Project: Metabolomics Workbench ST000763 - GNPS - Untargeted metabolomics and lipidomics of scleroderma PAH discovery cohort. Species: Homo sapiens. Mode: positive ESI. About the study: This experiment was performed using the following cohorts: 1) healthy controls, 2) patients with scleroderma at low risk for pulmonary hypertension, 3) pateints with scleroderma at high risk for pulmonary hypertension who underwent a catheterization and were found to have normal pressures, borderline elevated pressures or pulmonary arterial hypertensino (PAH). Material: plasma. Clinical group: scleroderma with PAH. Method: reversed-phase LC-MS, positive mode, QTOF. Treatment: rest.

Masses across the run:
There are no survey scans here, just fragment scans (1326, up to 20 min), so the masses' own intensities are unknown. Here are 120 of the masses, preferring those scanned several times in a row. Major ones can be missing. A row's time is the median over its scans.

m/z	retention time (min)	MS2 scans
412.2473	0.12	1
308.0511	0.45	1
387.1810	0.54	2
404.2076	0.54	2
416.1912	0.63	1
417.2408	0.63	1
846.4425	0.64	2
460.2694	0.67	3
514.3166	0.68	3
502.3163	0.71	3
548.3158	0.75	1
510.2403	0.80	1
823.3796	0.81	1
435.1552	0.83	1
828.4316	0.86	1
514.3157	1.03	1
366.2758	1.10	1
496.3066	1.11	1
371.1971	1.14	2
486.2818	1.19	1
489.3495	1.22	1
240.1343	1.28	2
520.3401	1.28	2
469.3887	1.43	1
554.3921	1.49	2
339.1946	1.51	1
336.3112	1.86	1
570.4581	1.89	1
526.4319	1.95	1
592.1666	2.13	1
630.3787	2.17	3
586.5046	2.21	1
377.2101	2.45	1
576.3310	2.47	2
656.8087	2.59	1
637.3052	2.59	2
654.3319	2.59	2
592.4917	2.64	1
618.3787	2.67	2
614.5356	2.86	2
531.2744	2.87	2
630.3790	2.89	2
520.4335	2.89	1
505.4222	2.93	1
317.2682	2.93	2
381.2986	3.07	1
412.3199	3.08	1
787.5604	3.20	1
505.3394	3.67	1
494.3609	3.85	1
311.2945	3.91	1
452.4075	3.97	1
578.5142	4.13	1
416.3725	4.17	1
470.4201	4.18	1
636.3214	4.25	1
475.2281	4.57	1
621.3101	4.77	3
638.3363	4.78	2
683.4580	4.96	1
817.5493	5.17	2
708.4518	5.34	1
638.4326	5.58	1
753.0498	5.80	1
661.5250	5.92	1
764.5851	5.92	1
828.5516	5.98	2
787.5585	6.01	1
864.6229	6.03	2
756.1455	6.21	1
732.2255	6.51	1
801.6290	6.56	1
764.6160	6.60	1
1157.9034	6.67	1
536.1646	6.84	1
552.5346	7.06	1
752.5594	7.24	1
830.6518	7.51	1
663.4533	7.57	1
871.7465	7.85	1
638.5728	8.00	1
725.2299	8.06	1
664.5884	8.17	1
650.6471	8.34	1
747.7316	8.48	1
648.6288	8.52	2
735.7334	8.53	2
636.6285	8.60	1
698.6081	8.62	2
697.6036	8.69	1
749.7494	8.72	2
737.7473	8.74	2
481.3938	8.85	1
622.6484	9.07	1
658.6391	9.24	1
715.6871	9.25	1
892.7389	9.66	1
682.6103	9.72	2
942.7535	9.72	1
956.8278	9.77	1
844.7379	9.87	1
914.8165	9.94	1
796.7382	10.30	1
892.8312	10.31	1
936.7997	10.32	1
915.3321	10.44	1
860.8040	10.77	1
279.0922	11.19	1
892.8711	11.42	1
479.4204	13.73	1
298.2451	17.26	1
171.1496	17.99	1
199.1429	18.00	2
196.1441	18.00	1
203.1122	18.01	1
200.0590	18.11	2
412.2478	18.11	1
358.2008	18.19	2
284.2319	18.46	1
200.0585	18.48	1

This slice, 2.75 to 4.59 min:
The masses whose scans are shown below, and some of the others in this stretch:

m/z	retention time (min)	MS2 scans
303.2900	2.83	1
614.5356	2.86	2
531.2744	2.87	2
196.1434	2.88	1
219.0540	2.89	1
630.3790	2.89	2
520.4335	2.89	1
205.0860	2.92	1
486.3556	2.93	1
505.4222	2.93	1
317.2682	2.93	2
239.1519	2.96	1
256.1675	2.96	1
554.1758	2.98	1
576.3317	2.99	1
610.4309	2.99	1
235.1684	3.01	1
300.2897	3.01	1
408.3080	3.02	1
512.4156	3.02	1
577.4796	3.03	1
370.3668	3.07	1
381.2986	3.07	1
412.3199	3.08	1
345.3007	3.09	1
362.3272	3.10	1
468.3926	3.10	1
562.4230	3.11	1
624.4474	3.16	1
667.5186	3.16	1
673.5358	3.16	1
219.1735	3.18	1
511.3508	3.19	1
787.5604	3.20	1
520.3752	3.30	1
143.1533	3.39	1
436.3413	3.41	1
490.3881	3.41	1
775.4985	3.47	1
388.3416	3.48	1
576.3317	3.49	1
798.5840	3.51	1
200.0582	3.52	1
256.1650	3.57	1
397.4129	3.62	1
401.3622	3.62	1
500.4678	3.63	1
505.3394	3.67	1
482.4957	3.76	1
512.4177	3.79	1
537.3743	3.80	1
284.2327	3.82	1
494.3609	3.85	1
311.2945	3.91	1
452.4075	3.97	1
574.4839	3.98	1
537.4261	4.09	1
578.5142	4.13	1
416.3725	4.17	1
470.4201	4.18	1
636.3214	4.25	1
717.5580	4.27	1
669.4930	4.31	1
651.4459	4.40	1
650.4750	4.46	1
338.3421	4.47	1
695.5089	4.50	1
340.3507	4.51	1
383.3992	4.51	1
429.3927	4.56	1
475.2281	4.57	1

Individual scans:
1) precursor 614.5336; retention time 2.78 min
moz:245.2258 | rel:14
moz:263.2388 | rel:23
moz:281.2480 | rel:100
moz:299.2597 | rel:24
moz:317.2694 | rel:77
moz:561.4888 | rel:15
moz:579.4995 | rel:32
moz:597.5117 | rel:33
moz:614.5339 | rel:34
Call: Ion C36H72NO6+, likely [M+NH4]+ of C36H68O6; structure open.
Peaks:
- 614.5339 precursor
- 597.5117 C36H69O6+ loss of NH3
- 579.4995 C36H67O5+ loss of H2O + NH3
- 561.4888 C36H65O4+ loss of 2 H2O + NH3
- 317.2694 C18H37O4+
- 299.2597 C18H35O3+
- 281.2480 C18H33O2+
- 245.2258 C18H29+

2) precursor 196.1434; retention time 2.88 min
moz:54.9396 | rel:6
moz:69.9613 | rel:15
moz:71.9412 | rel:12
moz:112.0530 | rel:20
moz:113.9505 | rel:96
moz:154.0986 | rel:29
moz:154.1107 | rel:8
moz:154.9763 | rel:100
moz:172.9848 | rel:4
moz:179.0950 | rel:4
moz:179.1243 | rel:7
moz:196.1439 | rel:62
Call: Best ion formula, uncertain: C10H18N3O+. Another ion of the same compound would help confirm this. Much of the strong signal is not assigned to this ion.

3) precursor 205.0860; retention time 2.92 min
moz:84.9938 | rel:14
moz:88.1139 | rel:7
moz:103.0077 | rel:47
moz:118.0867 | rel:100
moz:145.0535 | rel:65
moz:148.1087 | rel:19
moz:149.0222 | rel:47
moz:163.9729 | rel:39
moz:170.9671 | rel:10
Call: Best ion formula, uncertain: C12H13O3+. A better scan would help confirm this.

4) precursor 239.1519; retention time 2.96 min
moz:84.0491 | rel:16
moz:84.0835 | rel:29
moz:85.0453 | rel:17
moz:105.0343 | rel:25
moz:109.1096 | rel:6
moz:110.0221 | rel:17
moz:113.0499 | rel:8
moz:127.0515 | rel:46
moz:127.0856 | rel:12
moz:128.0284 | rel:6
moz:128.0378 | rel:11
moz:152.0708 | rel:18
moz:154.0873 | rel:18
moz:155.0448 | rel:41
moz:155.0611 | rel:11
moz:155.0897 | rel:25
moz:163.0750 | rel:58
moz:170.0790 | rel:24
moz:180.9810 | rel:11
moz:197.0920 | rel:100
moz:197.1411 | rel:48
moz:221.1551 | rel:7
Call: Neutral losses: C2H2O to 197.1411. Fragments with one fitting formula: 154.0873 C8H12NO2+. Formula: undetermined. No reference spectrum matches.

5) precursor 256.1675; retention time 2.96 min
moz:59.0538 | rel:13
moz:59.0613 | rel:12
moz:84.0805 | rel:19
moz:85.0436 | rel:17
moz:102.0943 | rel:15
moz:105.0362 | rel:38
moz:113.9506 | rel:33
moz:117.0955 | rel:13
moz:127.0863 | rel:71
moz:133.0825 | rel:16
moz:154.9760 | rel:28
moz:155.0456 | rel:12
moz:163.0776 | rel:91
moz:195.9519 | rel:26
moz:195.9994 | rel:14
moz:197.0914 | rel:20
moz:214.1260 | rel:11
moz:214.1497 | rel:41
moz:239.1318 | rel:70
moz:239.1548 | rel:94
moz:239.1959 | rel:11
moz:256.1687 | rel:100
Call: Fragments with one fitting formula: 84.0805 C5H10N+, 59.0613 C2H7N2+. Formula: undetermined. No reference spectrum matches.

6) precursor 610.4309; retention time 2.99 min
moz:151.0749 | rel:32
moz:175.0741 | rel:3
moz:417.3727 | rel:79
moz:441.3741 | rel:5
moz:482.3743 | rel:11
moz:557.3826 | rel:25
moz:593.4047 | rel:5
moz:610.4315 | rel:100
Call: Ion C34H60NO8+, likely [M+NH4]+ of C34H56O8; structure open. Class: Prenol lipids.
Candidates for C34H56O8 [M+NH4]+, with the chance of each:
- Cc1c(OC2OC(C(=O)O)C(O)C(O)C2O)cc2c(c1C)OC(C)(CCCC(C)CCCC(C)CCCC(C)C)CC2 (in silico): 0.19
- other: 0.81
Peaks:
- 610.4315 precursor
- 593.4047 C34H57O8+ loss of NH3
- 557.3826 C34H53O6+ loss of 2 H2O + NH3
- 482.3743 C32H50O3+•
- 441.3741 C30H49O2+ loss of C4H11NO6
- 417.3727 C28H49O2+ loss of C6H11NO6
- 151.0749 C9H11O2+

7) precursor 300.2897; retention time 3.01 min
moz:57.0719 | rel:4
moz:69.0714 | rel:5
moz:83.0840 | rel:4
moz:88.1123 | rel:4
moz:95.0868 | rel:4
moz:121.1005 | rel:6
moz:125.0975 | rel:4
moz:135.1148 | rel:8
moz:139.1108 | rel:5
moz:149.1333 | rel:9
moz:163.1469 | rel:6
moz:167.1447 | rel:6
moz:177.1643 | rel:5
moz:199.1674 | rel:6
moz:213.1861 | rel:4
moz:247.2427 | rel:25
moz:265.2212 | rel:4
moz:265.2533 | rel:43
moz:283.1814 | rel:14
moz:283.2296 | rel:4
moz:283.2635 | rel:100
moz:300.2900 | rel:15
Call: The ion is C18H38NO2+.
Peaks:
- 300.2900 precursor
- 283.2635 C18H35O2+ loss of NH3
- 265.2533 C18H33O+ loss of H2O + NH3
- 247.2427 C18H31+ loss of 2 H2O + NH3
- 213.1861 C13H25O2+ loss of C5H13N
- 149.1333 C11H17+
- 121.1005 C9H13+

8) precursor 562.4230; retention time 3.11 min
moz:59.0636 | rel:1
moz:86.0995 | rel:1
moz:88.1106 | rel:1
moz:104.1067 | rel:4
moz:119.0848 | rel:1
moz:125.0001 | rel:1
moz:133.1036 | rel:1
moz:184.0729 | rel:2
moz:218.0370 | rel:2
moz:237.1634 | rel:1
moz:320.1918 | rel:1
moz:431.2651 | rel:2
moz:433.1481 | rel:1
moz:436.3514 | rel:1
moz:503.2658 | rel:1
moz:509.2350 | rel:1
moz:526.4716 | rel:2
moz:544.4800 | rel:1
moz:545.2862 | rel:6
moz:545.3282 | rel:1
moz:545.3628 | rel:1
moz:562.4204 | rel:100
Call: Best ion formula, uncertain: C30H61NO6P+.

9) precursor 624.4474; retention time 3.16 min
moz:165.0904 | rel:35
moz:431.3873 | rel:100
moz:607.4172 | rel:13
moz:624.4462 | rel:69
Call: Ion C35H62NO8+, likely [M+NH4]+ of C35H58O8; structure open.
Candidates for C35H58O8 [M+NH4]+, with the chance of each:
- Cc1c(C)c2c(c(C)c1OC1OC(C(=O)O)C(O)C(O)C1O)CCC(C)(CCCC(C)CCCC(C)CCCC(C)C)O2 (in silico): 0.23
- other: 0.77
Peaks:
- 624.4462 precursor
- 431.3873 C29H51O2+ loss of C6H11NO6
- 165.0904 C10H13O2+

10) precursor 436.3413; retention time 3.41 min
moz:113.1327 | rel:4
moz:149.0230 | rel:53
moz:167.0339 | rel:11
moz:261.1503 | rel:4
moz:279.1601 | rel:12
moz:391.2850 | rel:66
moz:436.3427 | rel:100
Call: Ion C26H46NO4+, likely [M+NH4]+ of C26H42O4; structure open.
Peaks:
- 436.3427 precursor
- 391.2850 C24H39O4+ loss of C2H7N
- 279.1601 C16H23O4+ loss of C10H23N
- 167.0339 C8H7O4+
- 149.0230 C8H5O3+
- 113.1327 C8H17+

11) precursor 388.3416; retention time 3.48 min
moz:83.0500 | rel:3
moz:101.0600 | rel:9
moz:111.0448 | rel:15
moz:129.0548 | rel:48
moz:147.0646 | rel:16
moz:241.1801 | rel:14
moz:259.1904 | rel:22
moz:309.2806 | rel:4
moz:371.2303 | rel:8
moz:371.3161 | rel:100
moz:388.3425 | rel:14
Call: The ion is C22H46NO4+.
Peaks:
- 388.3425 precursor
- 371.3161 C22H43O4+ loss of NH3
- 259.1904 C14H27O4+ loss of C8H19N
- 147.0646 C6H11O4+
- 129.0548 C6H9O3+
- 111.0448 C6H7O2+
- 101.0600 C5H9O2+

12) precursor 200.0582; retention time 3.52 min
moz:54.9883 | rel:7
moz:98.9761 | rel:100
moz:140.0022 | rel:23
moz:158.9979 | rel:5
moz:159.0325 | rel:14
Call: Likely calcium adduct ion: CaC7H14NO3+.

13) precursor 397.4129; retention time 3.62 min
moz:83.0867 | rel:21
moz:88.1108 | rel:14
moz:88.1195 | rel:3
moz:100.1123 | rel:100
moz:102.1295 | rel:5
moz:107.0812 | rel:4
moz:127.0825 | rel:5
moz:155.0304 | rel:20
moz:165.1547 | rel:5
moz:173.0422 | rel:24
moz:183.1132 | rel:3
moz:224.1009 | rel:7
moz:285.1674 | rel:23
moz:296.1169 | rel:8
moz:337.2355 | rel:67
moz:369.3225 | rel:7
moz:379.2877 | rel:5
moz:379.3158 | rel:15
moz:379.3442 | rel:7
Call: Best ion formula, uncertain: C25H53N2O+. A better scan would help confirm this.

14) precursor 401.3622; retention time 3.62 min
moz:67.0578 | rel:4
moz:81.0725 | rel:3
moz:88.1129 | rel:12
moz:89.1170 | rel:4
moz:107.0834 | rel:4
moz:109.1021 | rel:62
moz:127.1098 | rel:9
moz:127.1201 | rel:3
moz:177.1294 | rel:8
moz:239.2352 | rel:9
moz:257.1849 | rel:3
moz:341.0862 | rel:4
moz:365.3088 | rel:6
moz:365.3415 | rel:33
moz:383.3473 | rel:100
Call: Neutral losses: 2 H2O to 365.3415. Fragments with one fitting formula: 109.1021 C8H13+, 88.1129 C5H14N+. Formula: undetermined. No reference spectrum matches.

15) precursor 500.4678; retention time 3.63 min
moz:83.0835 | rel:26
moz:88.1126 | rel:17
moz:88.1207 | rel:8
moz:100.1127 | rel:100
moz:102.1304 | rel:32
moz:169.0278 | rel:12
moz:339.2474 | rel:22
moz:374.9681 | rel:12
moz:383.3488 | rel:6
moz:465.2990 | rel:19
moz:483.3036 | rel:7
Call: Fragments with one fitting formula: 100.1127 C6H14N+, 88.1126 C5H14N+. Formula: undetermined. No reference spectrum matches.

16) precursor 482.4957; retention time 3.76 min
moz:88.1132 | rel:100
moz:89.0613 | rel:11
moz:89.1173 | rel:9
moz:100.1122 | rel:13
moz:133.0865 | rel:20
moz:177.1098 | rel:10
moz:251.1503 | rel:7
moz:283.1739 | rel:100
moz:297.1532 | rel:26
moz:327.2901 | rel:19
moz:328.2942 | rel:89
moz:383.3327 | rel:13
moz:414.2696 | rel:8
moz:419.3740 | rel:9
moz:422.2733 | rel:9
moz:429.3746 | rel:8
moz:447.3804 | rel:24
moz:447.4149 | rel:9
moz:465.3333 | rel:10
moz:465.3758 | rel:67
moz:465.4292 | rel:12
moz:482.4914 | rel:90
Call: Fragments with one fitting formula: 133.0865 C6H13O3+, 100.1122 C6H14N+. Formula: undetermined. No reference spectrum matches.

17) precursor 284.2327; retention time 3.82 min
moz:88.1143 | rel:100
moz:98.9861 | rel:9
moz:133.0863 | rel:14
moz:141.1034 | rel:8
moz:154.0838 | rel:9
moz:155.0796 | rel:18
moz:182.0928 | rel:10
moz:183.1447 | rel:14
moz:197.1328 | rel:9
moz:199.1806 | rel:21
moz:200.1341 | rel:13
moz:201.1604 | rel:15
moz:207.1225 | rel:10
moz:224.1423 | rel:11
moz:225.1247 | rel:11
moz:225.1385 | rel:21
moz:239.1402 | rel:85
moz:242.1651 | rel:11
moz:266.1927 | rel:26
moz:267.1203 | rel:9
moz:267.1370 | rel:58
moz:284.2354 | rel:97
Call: Formula: undetermined. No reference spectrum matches.

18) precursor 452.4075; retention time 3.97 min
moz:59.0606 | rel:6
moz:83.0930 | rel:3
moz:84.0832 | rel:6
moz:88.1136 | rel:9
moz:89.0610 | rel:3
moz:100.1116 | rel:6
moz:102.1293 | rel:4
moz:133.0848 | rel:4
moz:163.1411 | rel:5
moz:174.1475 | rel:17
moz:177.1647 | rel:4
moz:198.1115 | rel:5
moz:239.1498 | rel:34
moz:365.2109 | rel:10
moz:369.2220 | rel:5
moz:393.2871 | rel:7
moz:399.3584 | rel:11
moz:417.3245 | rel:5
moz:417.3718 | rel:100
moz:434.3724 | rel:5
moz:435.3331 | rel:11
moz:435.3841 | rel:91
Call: Neutral losses: H2O + NH3 to 417.3718. Fragments with one fitting formula: 100.1116 C6H14N+, 59.0606 C2H7N2+. Formula: undetermined. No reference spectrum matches.

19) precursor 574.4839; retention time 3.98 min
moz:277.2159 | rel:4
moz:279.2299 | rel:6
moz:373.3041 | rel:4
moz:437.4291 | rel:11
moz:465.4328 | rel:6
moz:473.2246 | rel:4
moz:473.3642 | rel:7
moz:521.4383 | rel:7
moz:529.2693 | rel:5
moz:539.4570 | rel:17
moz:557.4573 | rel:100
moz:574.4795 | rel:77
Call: The ion is C36H64NO4+. A better scan would help confirm this.
Peaks:
- 574.4795 precursor
- 557.4573 C36H61O4+ loss of NH3
- 521.4383 C36H57O2+ loss of 2 H2O + NH3
- 473.3642 C30H49O4+ loss of C6H15N
- 277.2159 C18H29O2+

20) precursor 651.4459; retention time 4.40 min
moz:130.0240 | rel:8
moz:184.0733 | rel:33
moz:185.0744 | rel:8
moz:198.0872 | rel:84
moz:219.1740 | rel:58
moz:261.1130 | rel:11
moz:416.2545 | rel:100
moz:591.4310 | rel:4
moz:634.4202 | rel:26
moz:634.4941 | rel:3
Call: Neutral losses: NH3 to 634.4202. Formula candidates: C38H59N4O5+, score 0.14. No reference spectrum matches.

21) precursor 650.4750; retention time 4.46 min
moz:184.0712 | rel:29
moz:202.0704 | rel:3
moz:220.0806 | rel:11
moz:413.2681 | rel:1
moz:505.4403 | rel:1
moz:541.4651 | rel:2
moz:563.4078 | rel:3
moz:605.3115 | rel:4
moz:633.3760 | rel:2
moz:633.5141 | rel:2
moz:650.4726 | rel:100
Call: Best ion formula, uncertain: C34H69NO8P+.

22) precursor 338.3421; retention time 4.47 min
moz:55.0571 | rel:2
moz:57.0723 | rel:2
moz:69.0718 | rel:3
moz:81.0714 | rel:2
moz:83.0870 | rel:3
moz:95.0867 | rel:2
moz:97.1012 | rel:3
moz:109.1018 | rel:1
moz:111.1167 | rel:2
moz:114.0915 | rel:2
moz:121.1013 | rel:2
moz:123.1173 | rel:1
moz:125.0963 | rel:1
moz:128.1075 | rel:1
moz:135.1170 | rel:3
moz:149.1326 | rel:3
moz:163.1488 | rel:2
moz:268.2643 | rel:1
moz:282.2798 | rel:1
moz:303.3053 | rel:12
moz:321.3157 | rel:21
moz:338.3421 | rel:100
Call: The ion is C22H44NO+.
Peaks:
- 338.3421 precursor
- 321.3157 C22H41O+ loss of NH3
- 303.3053 C22H39+ loss of H2O + NH3
- 282.2798 C18H36NO+ loss of C4H8
- 268.2643 C17H34NO+ loss of C5H10
- 163.1488 C12H19+
- 149.1326 C11H17+
- 135.1170 C10H15+
- 128.1075 C7H14NO+
- 125.0963 C8H13O+
- 123.1173 C9H15+
- 121.1013 C9H13+
- 114.0915 C6H12NO+
- 111.1167 C8H15+
- 109.1018 C8H13+
- 97.1012 C7H13+

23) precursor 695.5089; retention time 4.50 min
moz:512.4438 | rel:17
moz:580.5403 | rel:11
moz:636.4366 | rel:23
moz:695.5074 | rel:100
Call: Lipid SM 32:2;O2 (C37H73N2O6P, [M+Na]+); chains and positions are not fixed.
Peaks:
- 695.5074 precursor
- 636.4366 C34H64NNaO6P+ loss of C3H9N

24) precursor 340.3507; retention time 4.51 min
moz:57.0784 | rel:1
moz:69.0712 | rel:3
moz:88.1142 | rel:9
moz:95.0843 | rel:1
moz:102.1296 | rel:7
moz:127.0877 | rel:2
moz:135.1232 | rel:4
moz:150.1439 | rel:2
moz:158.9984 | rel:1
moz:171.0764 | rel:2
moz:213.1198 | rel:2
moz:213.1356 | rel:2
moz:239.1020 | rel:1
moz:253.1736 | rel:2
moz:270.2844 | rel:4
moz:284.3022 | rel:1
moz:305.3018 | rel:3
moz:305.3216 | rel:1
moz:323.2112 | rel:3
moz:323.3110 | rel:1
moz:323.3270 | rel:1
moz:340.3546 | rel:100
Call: Formula: undetermined. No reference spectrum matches.

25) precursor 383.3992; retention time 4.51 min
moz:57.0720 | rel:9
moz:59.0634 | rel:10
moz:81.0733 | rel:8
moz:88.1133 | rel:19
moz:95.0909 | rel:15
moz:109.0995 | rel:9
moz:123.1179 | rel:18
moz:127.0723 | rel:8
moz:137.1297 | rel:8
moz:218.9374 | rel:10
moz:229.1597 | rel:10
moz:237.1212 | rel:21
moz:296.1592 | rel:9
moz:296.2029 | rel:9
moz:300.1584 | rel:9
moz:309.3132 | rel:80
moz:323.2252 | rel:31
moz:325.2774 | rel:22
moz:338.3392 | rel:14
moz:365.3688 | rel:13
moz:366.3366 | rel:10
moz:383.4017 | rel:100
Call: Best ion formula, uncertain: C24H51N2O+. A better scan would help confirm this.

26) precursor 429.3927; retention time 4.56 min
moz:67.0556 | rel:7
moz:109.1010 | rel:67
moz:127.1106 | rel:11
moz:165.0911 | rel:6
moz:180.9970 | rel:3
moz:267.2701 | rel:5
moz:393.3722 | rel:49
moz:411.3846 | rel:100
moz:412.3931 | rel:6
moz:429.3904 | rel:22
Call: Ion C26H53O4+, likely [M+H]+ of C26H52O4; structure open. Class: Fatty Acyls.
Peaks:
- 429.3904 precursor
- 411.3846 C26H51O3+ loss of H2O
- 393.3722 C26H49O2+ loss of 2 H2O
- 109.1010 C8H13+

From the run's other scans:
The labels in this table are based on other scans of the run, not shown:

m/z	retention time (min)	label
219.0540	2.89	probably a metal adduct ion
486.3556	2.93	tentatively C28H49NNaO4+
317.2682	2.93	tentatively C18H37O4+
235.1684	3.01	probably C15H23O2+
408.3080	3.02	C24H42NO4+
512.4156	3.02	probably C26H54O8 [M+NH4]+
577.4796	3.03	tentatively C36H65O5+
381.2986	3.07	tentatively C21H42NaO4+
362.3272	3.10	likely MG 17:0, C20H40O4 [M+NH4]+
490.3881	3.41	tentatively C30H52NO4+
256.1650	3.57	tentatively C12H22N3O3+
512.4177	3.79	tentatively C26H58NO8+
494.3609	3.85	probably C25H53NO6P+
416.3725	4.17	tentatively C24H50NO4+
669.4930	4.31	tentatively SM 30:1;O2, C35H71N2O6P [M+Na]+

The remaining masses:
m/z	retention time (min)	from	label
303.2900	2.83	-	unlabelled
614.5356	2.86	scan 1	probably C36H68O6 [M+NH4]+
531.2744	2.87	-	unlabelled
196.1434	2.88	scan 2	tentatively C10H18N3O+ (the spectrum may be mixed)
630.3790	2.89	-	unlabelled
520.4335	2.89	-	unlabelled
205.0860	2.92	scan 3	tentatively C12H13O3+
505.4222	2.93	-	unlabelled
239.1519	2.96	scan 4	unlabelled
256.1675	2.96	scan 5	unlabelled
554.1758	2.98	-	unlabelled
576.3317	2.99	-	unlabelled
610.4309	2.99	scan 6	probably C34H56O8 [M+NH4]+
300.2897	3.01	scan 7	C18H38NO2+
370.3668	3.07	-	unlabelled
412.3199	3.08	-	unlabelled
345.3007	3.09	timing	probably [M+H]+ of the molecule that gives 362.3272 (likely MG 17:0)
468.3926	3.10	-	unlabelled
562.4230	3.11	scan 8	tentatively C30H61NO6P+
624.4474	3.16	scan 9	probably C35H58O8 [M+NH4]+
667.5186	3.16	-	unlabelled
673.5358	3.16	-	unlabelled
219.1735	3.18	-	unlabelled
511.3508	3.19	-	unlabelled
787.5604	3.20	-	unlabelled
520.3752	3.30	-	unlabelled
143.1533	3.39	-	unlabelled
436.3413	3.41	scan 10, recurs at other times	probably C26H42O4 [M+NH4]+ (perhaps background, or a peak's tail)
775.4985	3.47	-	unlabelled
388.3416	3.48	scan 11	C22H46NO4+
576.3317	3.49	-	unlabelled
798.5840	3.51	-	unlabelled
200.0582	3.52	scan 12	probably a calcium adduct ion
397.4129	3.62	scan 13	tentatively C25H53N2O+
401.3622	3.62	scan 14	unlabelled
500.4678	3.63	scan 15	unlabelled
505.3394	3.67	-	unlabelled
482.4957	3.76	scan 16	unlabelled
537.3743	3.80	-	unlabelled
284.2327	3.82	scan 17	unlabelled
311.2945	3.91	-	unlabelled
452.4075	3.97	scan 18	unlabelled
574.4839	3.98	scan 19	probably C36H64NO4+
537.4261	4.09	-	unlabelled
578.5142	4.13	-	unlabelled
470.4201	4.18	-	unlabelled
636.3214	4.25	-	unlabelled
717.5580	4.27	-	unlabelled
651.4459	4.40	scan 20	unlabelled
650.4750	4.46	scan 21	tentatively C34H69NO8P+
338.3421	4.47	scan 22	C22H44NO+
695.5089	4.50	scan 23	SM 32:2;O2, C37H73N2O6P [M+Na]+
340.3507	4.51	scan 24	unlabelled
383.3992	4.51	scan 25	tentatively C24H51N2O+
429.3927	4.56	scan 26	probably C26H52O4 [M+H]+
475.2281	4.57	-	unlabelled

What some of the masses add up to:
- At 3.10 min, 2 masses probably come from one molecule, likely MG 17:0 (C20H40O4): 362.3272 [M+NH4]+ and 345.3007 [M+H]+.